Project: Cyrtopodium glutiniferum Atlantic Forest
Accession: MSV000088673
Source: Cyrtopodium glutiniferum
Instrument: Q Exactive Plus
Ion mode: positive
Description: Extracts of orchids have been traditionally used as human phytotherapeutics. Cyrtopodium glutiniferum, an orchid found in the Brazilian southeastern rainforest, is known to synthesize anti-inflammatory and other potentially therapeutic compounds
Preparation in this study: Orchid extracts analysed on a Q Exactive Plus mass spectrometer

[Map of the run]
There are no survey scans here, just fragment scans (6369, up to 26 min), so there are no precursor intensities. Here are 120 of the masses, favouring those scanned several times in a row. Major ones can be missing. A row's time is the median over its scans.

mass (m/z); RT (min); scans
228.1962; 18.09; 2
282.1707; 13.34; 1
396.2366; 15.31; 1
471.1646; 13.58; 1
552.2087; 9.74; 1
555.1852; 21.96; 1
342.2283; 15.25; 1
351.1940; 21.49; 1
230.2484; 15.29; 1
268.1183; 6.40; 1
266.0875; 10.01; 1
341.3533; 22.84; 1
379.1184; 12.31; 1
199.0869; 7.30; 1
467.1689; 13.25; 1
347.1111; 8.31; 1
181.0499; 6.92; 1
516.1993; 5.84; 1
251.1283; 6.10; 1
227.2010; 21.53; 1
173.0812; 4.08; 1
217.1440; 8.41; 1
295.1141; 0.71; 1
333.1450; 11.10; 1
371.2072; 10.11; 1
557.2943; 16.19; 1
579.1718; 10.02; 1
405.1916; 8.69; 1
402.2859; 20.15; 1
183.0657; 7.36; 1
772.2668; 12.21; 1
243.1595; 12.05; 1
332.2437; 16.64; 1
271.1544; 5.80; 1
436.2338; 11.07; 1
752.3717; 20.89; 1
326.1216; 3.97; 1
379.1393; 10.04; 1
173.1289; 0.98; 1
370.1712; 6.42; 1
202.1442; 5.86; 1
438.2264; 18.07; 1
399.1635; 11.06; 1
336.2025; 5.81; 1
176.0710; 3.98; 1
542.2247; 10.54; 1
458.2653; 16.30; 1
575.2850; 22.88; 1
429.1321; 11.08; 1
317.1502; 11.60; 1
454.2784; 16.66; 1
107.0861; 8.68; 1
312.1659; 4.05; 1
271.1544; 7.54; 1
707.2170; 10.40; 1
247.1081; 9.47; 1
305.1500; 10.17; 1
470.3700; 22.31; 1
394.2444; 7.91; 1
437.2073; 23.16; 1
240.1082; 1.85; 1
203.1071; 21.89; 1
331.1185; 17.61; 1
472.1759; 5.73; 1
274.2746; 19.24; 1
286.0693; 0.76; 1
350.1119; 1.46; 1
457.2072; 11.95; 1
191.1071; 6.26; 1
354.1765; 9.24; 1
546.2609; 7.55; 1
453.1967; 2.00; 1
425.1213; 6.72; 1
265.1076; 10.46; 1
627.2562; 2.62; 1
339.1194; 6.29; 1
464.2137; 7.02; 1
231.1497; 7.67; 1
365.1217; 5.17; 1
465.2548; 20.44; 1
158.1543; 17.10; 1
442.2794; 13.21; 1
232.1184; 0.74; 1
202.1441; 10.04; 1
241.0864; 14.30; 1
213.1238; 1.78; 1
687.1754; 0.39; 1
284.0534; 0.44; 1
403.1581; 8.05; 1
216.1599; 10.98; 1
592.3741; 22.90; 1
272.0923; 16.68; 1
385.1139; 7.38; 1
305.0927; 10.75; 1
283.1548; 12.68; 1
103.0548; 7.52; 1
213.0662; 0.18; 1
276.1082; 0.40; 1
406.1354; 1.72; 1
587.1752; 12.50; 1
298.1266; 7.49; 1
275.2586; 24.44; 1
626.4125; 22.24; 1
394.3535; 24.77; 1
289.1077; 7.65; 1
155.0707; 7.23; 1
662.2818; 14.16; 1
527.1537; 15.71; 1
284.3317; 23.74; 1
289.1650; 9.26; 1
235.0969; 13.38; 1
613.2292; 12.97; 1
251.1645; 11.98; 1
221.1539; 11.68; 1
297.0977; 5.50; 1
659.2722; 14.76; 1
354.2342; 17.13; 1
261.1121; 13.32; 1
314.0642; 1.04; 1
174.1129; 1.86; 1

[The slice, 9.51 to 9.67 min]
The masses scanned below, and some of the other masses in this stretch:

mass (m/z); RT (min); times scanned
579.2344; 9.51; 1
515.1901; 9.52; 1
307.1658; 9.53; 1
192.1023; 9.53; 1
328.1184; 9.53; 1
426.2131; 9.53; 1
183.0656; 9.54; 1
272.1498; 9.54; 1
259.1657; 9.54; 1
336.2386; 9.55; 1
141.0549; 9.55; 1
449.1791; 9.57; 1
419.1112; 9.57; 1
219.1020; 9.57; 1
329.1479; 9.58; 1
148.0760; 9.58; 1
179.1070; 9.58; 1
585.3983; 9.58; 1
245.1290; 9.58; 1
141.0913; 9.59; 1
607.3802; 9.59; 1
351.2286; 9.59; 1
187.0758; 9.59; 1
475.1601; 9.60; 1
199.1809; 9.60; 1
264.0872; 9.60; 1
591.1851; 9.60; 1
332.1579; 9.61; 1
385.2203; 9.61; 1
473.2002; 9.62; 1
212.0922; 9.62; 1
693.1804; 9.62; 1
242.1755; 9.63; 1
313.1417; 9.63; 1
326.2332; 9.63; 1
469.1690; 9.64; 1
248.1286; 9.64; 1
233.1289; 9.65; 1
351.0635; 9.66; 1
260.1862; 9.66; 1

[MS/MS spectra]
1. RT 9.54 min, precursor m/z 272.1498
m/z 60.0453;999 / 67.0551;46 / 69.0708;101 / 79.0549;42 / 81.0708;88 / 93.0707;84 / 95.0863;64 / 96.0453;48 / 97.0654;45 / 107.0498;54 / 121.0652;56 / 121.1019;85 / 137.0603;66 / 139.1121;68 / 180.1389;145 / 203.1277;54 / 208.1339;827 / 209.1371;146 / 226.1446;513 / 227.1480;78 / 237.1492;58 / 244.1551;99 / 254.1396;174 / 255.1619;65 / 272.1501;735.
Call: Ion formula C13H22NO5+; adduct and structure open.
Peak formulas, by exact mass:
- m/z 60.0453 C2H6NO+
- m/z 67.0551 C5H7+
- m/z 69.0708 C5H9+
- m/z 79.0549 C6H7+
- m/z 81.0708 C6H9+
- m/z 93.0707 C7H9+
- m/z 95.0863 C7H11+
- m/z 96.0453 C5H6NO+
- m/z 97.0654 C6H9O+
- m/z 107.0498 C7H7O+
- m/z 121.0652 C8H9O+
- m/z 121.1019 C9H13+
- m/z 137.0603 C8H9O2+
- m/z 139.1121 C9H15O+
- m/z 180.1389 C11H18NO+ loss of C2H4O4
- m/z 208.1339 C12H18NO2+ loss of CH2O2 + H2O
- m/z 226.1446 C12H20NO3+ loss of CH2O2
- m/z 244.1551 C12H22NO4+ loss of CO
- m/z 254.1396 C13H20NO4+ loss of H2O
- m/z 272.1501 C13H22NO5+ precursor

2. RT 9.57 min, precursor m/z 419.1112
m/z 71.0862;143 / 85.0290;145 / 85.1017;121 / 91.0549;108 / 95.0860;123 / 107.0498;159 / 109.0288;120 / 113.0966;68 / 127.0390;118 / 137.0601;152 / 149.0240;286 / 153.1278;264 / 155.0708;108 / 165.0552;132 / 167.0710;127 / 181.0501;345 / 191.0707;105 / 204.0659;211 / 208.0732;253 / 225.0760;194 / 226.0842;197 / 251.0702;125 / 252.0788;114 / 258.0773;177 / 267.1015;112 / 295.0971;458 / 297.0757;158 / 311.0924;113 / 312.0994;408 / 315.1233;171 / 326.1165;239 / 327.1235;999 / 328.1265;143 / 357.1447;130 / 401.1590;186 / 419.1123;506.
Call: Fragments with one fitting formula: 155.0708 C8H11O3+, 153.1278 C10H17O+, 113.0966 C7H13O+, 109.0288 C6H5O2+, 107.0498 C7H7O+, 95.0860 C7H11+, 91.0549 C7H7+, 85.1017 C6H13+, 85.0290 C4H5O2+, 71.0862 C5H11+. No confident formula. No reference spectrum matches.

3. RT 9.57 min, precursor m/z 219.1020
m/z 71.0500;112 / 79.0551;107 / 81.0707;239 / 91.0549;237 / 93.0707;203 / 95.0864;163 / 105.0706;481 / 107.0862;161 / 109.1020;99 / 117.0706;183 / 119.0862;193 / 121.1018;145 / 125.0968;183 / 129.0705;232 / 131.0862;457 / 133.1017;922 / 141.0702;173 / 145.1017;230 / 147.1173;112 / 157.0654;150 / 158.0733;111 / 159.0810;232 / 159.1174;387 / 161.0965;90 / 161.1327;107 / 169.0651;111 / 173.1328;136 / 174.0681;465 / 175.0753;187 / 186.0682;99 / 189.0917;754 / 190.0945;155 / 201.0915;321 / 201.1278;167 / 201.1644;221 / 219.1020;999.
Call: Ion formula C13H15O3+; adduct and structure open.
Peak formulas, by exact mass:
- m/z 71.0500 C4H7O+
- m/z 79.0551 C6H7+
- m/z 81.0707 C6H9+
- m/z 91.0549 C7H7+
- m/z 93.0707 C7H9+
- m/z 95.0864 C7H11+
- m/z 105.0706 C8H9+
- m/z 107.0862 C8H11+
- m/z 117.0706 C9H9+
- m/z 119.0862 C9H11+
- m/z 121.1018 C9H13+ loss of C4H2O3
- m/z 129.0705 C10H9+ loss of C3H6O3
- m/z 131.0862 C10H11+ loss of C3H4O3
- m/z 133.1017 C10H13+ loss of C3H2O3
- m/z 141.0702 C11H9+ loss of C2H6O3
- m/z 145.1017 C11H13+ loss of C2H2O3
- m/z 147.1173 C11H15+ loss of C2O3
- m/z 157.0654 C11H9O+ loss of C2H6O2
- m/z 158.0733 C11H10O+•
- m/z 159.0810 C11H11O+ loss of C2H4O2
- m/z 161.0965 C11H13O+ loss of C2H2O2
- m/z 169.0651 C12H9O+
- m/z 174.0681 C11H10O2+•
- m/z 186.0682 C12H10O2+•
- m/z 189.0917 C12H13O2+ loss of CH2O
- m/z 201.0915 C13H13O2+ loss of H2O
- m/z 219.1020 C13H15O3+ precursor

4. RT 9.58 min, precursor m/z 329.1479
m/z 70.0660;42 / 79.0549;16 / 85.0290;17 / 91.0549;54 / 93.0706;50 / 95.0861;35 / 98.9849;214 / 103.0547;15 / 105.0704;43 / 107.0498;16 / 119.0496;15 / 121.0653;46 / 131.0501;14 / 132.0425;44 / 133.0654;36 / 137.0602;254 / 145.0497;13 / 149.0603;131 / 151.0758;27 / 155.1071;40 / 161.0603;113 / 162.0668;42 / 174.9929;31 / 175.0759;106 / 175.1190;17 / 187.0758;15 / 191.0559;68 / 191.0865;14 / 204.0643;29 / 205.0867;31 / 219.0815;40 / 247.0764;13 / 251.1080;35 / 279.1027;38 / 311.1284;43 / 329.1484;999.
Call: C16H22N2NaO4+; most likely C16H22N2O4 as [M+Na]+. No structure assigned. Class: Carboxylic acids and derivatives. This ion alone may not settle the call.
Peak formulas, by exact mass:
- m/z 70.0660 C4H8N+
- m/z 79.0549 C6H7+
- m/z 85.0290 C4H5O2+
- m/z 91.0549 C7H7+
- m/z 93.0706 C7H9+
- m/z 95.0861 C7H11+
- m/z 103.0547 C8H7+
- m/z 105.0704 C8H9+
- m/z 107.0498 C7H7O+
- m/z 119.0496 C8H7O+
- m/z 121.0653 C8H9O+
- m/z 131.0501 C9H7O+
- m/z 132.0425 C6H7NNaO+
- m/z 133.0654 C9H9O+
- m/z 137.0602 C8H9O2+
- m/z 145.0497 C6H9O4+
- m/z 149.0603 C9H9O2+
- m/z 151.0758 C9H11O2+
- m/z 155.1071 C9H15O2+
- m/z 161.0603 C10H9O2+
- m/z 175.0759 C11H11O2+
- m/z 187.0758 C12H11O2+
- m/z 191.0559 C8H10NNaO3+•
- m/z 191.0865 C15H11+
- m/z 204.0643 C9H11NNaO3+
- m/z 205.0867 C12H13O3+
- m/z 329.1484 C16H22N2NaO4+ precursor

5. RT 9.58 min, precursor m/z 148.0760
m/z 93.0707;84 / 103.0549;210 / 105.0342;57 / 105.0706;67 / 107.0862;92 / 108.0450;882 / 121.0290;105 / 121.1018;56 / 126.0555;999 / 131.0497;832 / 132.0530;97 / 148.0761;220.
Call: Ion formula C9H10NO+; adduct and structure open.
Candidates for C9H11NO2 [M+H-H2O]+, with the chance of each:
- 2-ethoxybenzamide, CCOc1ccccc1C(N)=O, p=21%
- other, p=79%
Peak formulas, by exact mass:
- m/z 93.0707 C7H9+ loss of C2HNO
- m/z 103.0549 C8H7+ loss of CH3NO
- m/z 105.0342 C7H5O+ loss of C2H5N
- m/z 105.0706 C8H9+ loss of HNCO
- m/z 108.0450 C6H6NO+ loss of C3H4
- m/z 131.0497 C9H7O+ loss of NH3
- m/z 148.0761 C9H10NO+ precursor

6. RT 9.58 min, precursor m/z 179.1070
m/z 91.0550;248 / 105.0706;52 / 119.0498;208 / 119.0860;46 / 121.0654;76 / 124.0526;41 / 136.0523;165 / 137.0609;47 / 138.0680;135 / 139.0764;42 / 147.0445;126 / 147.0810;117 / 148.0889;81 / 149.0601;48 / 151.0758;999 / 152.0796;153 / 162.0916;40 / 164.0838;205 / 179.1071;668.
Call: C11H15O2+; most likely C11H14O2 as [M+H]+. No structure assigned.
Candidates for C11H14O2 [M+H]+, with the chance of each:
- Methyl isoeugenol, CC=Cc1ccc(OC)c(OC)c1, p=28%
- other, p=72%
Peak formulas, by exact mass:
- m/z 91.0550 C7H7+ loss of C4H8O2
- m/z 105.0706 C8H9+ loss of C3H6O2
- m/z 119.0498 C8H7O+ loss of C3H8O
- m/z 119.0860 C9H11+ loss of C2H4O2
- m/z 121.0654 C8H9O+ loss of C3H6O
- m/z 136.0523 C8H8O2+•
- m/z 137.0609 C8H9O2+ loss of C3H6
- m/z 138.0680 C8H10O2+•
- m/z 139.0764 C8H11O2+ loss of C3H4
- m/z 147.0810 C10H11O+ loss of CH4O
- m/z 149.0601 C9H9O2+ loss of C2H6
- m/z 151.0758 C9H11O2+ loss of C2H4
- m/z 164.0838 C10H12O2+•
- m/z 179.1071 C11H15O2+ precursor

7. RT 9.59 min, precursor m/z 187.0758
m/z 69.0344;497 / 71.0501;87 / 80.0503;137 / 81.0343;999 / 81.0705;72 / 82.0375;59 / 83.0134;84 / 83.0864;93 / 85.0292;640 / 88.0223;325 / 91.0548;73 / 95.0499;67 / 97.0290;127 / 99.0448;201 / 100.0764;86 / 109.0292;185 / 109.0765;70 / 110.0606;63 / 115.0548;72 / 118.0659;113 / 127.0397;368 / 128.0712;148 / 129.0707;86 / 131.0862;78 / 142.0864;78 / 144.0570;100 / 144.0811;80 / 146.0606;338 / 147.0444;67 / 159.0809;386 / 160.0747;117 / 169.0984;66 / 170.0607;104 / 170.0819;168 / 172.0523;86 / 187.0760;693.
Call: Best ion formula, uncertain: C12H11O2+.
Peak formulas, by exact mass:
- m/z 69.0344 C4H5O+
- m/z 71.0501 C4H7O+
- m/z 81.0343 C5H5O+
- m/z 83.0134 C4H3O2+
- m/z 85.0292 C4H5O2+
- m/z 91.0548 C7H7+ loss of C5H4O2
- m/z 95.0499 C6H7O+ loss of C6H4O
- m/z 97.0290 C5H5O2+ loss of C7H6
- m/z 99.0448 C5H7O2+ loss of C7H4
- m/z 109.0292 C6H5O2+ loss of C6H6
- m/z 115.0548 C9H7+ loss of C3H4O2
- m/z 129.0707 C10H9+ loss of C2H2O2
- m/z 131.0862 C10H11+ loss of C2O2
- m/z 144.0570 C10H8O+•
- m/z 147.0444 C9H7O2+ loss of C3H4
- m/z 159.0809 C11H11O+ loss of CO
- m/z 187.0760 C12H11O2+ precursor

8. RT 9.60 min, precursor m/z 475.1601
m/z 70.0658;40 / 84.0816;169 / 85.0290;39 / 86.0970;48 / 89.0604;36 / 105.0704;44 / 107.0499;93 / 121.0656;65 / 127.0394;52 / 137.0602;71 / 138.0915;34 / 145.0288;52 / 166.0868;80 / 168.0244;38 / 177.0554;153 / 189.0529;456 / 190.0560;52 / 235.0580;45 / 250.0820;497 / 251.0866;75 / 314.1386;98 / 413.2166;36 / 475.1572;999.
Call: Fragments with one fitting formula: 127.0394 C6H7O3+, 121.0656 C8H9O+, 107.0499 C7H7O+, 105.0704 C8H9+, 89.0604 C4H9O2+, 86.0970 C5H12N+, 85.0290 C4H5O2+, 84.0816 C5H10N+, 70.0658 C4H8N+. Often a marker: 84.0816 (lysine or pipecolate immonium); isomers are possible. No confident formula. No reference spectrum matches.

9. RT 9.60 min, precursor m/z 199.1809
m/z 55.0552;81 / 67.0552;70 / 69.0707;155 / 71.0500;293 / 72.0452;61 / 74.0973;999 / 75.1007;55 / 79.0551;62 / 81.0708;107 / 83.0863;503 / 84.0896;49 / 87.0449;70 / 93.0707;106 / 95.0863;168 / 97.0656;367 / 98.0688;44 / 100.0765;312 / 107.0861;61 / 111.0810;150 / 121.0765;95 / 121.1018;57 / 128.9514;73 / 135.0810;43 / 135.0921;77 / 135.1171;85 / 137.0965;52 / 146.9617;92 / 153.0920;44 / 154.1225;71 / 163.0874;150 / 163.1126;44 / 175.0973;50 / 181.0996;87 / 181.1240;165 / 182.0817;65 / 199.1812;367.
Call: Best ion formula, uncertain: C11H23N2O+.
Peak formulas, by exact mass:
- m/z 55.0552 C4H7+
- m/z 67.0552 C5H7+
- m/z 69.0707 C5H9+
- m/z 71.0500 C4H7O+
- m/z 72.0452 C3H6NO+
- m/z 74.0973 C4H12N+
- m/z 79.0551 C6H7+
- m/z 81.0708 C6H9+
- m/z 83.0863 C6H11+
- m/z 93.0707 C7H9+
- m/z 95.0863 C7H11+
- m/z 97.0656 C6H9O+
- m/z 100.0765 C5H10NO+ loss of C6H13N
- m/z 107.0861 C8H11+
- m/z 111.0810 C7H11O+ loss of C4H12N2
- m/z 121.1018 C9H13+
- m/z 135.1171 C10H15+
- m/z 154.1225 C9H16NO+ loss of C2H7N
- m/z 199.1812 C11H23N2O+ precursor

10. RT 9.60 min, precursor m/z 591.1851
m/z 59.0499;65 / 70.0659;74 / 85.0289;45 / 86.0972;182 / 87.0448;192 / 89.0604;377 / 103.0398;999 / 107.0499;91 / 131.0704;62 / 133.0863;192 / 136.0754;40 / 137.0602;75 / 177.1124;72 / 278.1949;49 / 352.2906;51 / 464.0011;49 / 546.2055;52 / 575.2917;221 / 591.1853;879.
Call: Fragments with one fitting formula: 133.0863 C6H13O3+, 107.0499 C7H7O+, 103.0398 C4H7O3+, 89.0604 C4H9O2+, 87.0448 C4H7O2+, 86.0972 C5H12N+, 70.0659 C4H8N+. Often a marker: 133.0863 (polyethylene glycol unit), 89.0604 (polyethylene glycol unit), 86.0972 (leucine or isoleucine immonium); isomers are possible. No confident formula. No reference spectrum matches.

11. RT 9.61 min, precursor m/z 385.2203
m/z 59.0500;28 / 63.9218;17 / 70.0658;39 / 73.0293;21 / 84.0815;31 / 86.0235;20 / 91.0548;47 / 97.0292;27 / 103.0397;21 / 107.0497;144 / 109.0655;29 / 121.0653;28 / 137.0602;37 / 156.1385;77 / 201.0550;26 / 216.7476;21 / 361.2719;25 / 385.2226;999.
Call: Fragments with one fitting formula: 121.0653 C8H9O+, 109.0655 C7H9O+, 107.0497 C7H7O+, 103.0397 C4H7O3+, 97.0292 C5H5O2+, 91.0548 C7H7+, 84.0815 C5H10N+, 70.0658 C4H8N+. Often a marker: 91.0548 (benzyl or tropylium), 84.0815 (lysine or pipecolate immonium), 70.0658 (proline immonium); isomers are possible. No confident formula. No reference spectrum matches.

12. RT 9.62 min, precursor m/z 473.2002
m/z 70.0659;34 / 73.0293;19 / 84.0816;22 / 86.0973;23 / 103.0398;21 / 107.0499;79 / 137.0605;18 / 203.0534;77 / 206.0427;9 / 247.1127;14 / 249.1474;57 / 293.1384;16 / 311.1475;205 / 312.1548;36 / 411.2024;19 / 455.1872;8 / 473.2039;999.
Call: Mass differences fit C6H10O5 to 311.1475. Fragments with one fitting formula: 137.0605 C8H9O2+, 107.0499 C7H7O+, 103.0398 C4H7O3+, 86.0973 C5H12N+, 84.0816 C5H10N+, 70.0659 C4H8N+. Often a marker: 70.0659 (proline immonium); isomers are possible. No confident formula. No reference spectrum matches.

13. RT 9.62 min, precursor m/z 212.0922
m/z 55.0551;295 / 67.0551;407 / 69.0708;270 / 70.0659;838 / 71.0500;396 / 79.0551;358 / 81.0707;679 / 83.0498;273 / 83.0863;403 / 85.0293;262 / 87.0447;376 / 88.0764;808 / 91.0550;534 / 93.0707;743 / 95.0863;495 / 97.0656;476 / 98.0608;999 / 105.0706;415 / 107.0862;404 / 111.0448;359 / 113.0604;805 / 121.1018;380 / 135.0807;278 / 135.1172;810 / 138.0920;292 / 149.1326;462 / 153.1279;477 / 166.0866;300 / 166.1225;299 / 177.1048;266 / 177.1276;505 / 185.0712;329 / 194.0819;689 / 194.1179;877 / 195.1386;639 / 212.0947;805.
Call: Mass differences fit H2O to 194.0819, CH2O2 to 166.0866, C2H2O3 to 138.0920, C5H7NO3 to 83.0498. Fragments with one fitting formula: 138.0920 C8H12NO+, 135.0807 C9H11O+, 113.0604 C6H9O2+, 111.0448 C6H7O2+, 107.0862 C8H11+, 105.0706 C8H9+, 98.0608 C5H8NO+, 97.0656 C6H9O+, 95.0863 C7H11+, 93.0707 C7H9+, 91.0550 C7H7+, 88.0764 C4H10NO+, 87.0447 C4H7O2+, 85.0293 C4H5O2+, 83.0863 C6H11+, 83.0498 C5H7O+, 81.0707 C6H9+, 79.0551 C6H7+, 71.0500 C4H7O+, 70.0659 C4H8N+. Often a marker: 91.0550 (benzyl or tropylium), 70.0659 (proline immonium); isomers are possible. No confident formula. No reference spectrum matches.

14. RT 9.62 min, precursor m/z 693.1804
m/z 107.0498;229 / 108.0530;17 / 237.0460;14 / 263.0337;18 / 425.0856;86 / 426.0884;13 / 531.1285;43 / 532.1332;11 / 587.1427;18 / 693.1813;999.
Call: Mass differences fit C6H10O5 to 531.1285. Fragments with one fitting formula: 107.0498 C7H7O+. No confident formula. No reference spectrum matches.

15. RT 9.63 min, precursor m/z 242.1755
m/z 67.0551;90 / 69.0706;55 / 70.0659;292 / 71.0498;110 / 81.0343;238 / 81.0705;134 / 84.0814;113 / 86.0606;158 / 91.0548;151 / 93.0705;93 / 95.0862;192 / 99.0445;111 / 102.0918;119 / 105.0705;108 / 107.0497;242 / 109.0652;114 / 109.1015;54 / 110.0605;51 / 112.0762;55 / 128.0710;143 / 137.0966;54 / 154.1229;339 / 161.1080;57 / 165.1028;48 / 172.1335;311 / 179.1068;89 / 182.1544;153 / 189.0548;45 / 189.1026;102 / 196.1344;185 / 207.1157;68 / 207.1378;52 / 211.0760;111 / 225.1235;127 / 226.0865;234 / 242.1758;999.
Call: Ion formula C13H24NO3+; adduct and structure open.
Peak formulas, by exact mass:
- m/z 67.0551 C5H7+
- m/z 69.0706 C5H9+
- m/z 70.0659 C4H8N+
- m/z 71.0498 C4H7O+
- m/z 81.0343 C5H5O+
- m/z 81.0705 C6H9+
- m/z 84.0814 C5H10N+
- m/z 86.0606 C4H8NO+
- m/z 91.0548 C7H7+
- m/z 93.0705 C7H9+
- m/z 95.0862 C7H11+
- m/z 99.0445 C5H7O2+
- m/z 102.0918 C5H12NO+
- m/z 105.0705 C8H9+
- m/z 107.0497 C7H7O+
- m/z 109.0652 C7H9O+
- m/z 109.1015 C8H13+
- m/z 110.0605 C6H8NO+
- m/z 112.0762 C6H10NO+
- m/z 128.0710 C6H10NO2+
- m/z 137.0966 C9H13O+
- m/z 154.1229 C9H16NO+ loss of C4H8O2
- m/z 172.1335 C9H18NO2+ loss of C4H6O
- m/z 179.1068 C11H15O2+
- m/z 182.1544 C11H20NO+ loss of C2H4O2
- m/z 196.1344 C11H18NO2+ loss of C2H6O
- m/z 242.1758 C13H24NO3+ precursor

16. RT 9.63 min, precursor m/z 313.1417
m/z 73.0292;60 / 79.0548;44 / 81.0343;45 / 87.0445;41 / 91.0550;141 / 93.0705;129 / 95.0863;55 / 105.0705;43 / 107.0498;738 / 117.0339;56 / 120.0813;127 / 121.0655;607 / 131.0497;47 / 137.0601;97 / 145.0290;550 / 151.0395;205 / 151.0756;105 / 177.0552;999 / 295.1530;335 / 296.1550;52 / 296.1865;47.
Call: Fragments with one fitting formula: 151.0395 C8H7O3+, 121.0655 C8H9O+, 120.0813 C8H10N+, 117.0339 C8H5O+, 107.0498 C7H7O+, 95.0863 C7H11+, 93.0705 C7H9+, 91.0550 C7H7+, 73.0292 C3H5O2+. Ranked ion formulas (unconfirmed): C12H26O7P+ 0.34; C17H22NaO4+ 0.10. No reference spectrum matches.

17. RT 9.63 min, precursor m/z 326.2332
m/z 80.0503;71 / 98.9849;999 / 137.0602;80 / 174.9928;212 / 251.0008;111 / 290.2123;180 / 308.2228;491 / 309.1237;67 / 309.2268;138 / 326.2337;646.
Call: C18H32NO4+; most likely C18H31NO4 as [M+H]+. No structure assigned.

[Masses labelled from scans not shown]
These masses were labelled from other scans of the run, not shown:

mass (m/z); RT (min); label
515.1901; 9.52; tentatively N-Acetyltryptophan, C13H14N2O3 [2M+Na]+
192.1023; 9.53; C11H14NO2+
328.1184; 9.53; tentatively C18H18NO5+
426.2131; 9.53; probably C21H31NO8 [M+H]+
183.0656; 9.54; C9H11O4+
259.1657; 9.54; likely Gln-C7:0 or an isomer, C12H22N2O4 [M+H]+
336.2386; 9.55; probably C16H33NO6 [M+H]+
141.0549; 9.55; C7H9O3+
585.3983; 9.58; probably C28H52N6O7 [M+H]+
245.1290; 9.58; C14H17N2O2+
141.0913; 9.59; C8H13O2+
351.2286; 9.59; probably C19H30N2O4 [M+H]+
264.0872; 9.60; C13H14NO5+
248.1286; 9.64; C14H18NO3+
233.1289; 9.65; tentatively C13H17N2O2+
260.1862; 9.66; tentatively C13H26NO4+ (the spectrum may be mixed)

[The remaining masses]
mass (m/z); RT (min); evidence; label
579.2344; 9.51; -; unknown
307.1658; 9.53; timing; probably [M+H]+ of the molecule that gives 329.1479 (C16H22N2O4)
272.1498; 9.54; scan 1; C13H22NO5+
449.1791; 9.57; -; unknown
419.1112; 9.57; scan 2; unknown
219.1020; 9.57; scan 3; C13H15O3+
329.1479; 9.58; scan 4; probably C16H22N2O4 [M+Na]+
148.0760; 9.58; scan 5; C9H10NO+
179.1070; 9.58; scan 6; probably C11H14O2 [M+H]+
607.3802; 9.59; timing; probably [M+Na]+ of the molecule that gives 585.3983 (C28H52N6O7)
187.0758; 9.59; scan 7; tentatively C12H11O2+
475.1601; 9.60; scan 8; unknown
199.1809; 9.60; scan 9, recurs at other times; tentatively C11H23N2O+ (perhaps background, or a peak's tail)
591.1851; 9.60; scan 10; unknown
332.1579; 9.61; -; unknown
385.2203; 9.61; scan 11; unknown
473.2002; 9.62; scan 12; unknown
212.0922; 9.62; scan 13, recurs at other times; unknown (perhaps background, or a peak's tail)
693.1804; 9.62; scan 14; unknown
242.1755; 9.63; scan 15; C13H24NO3+
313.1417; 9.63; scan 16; unknown
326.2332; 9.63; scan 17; probably C18H31NO4 [M+H]+
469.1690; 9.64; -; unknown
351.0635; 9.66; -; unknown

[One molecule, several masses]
- At 9.58 min, 2 masses probably come from one molecule, C16H22N2O4: 329.1479 [M+Na]+ and 307.1658 [M+H]+.
- At 9.58 min, 2 masses probably come from one molecule, C28H52N6O7: 585.3983 [M+H]+ and 607.3802 [M+Na]+.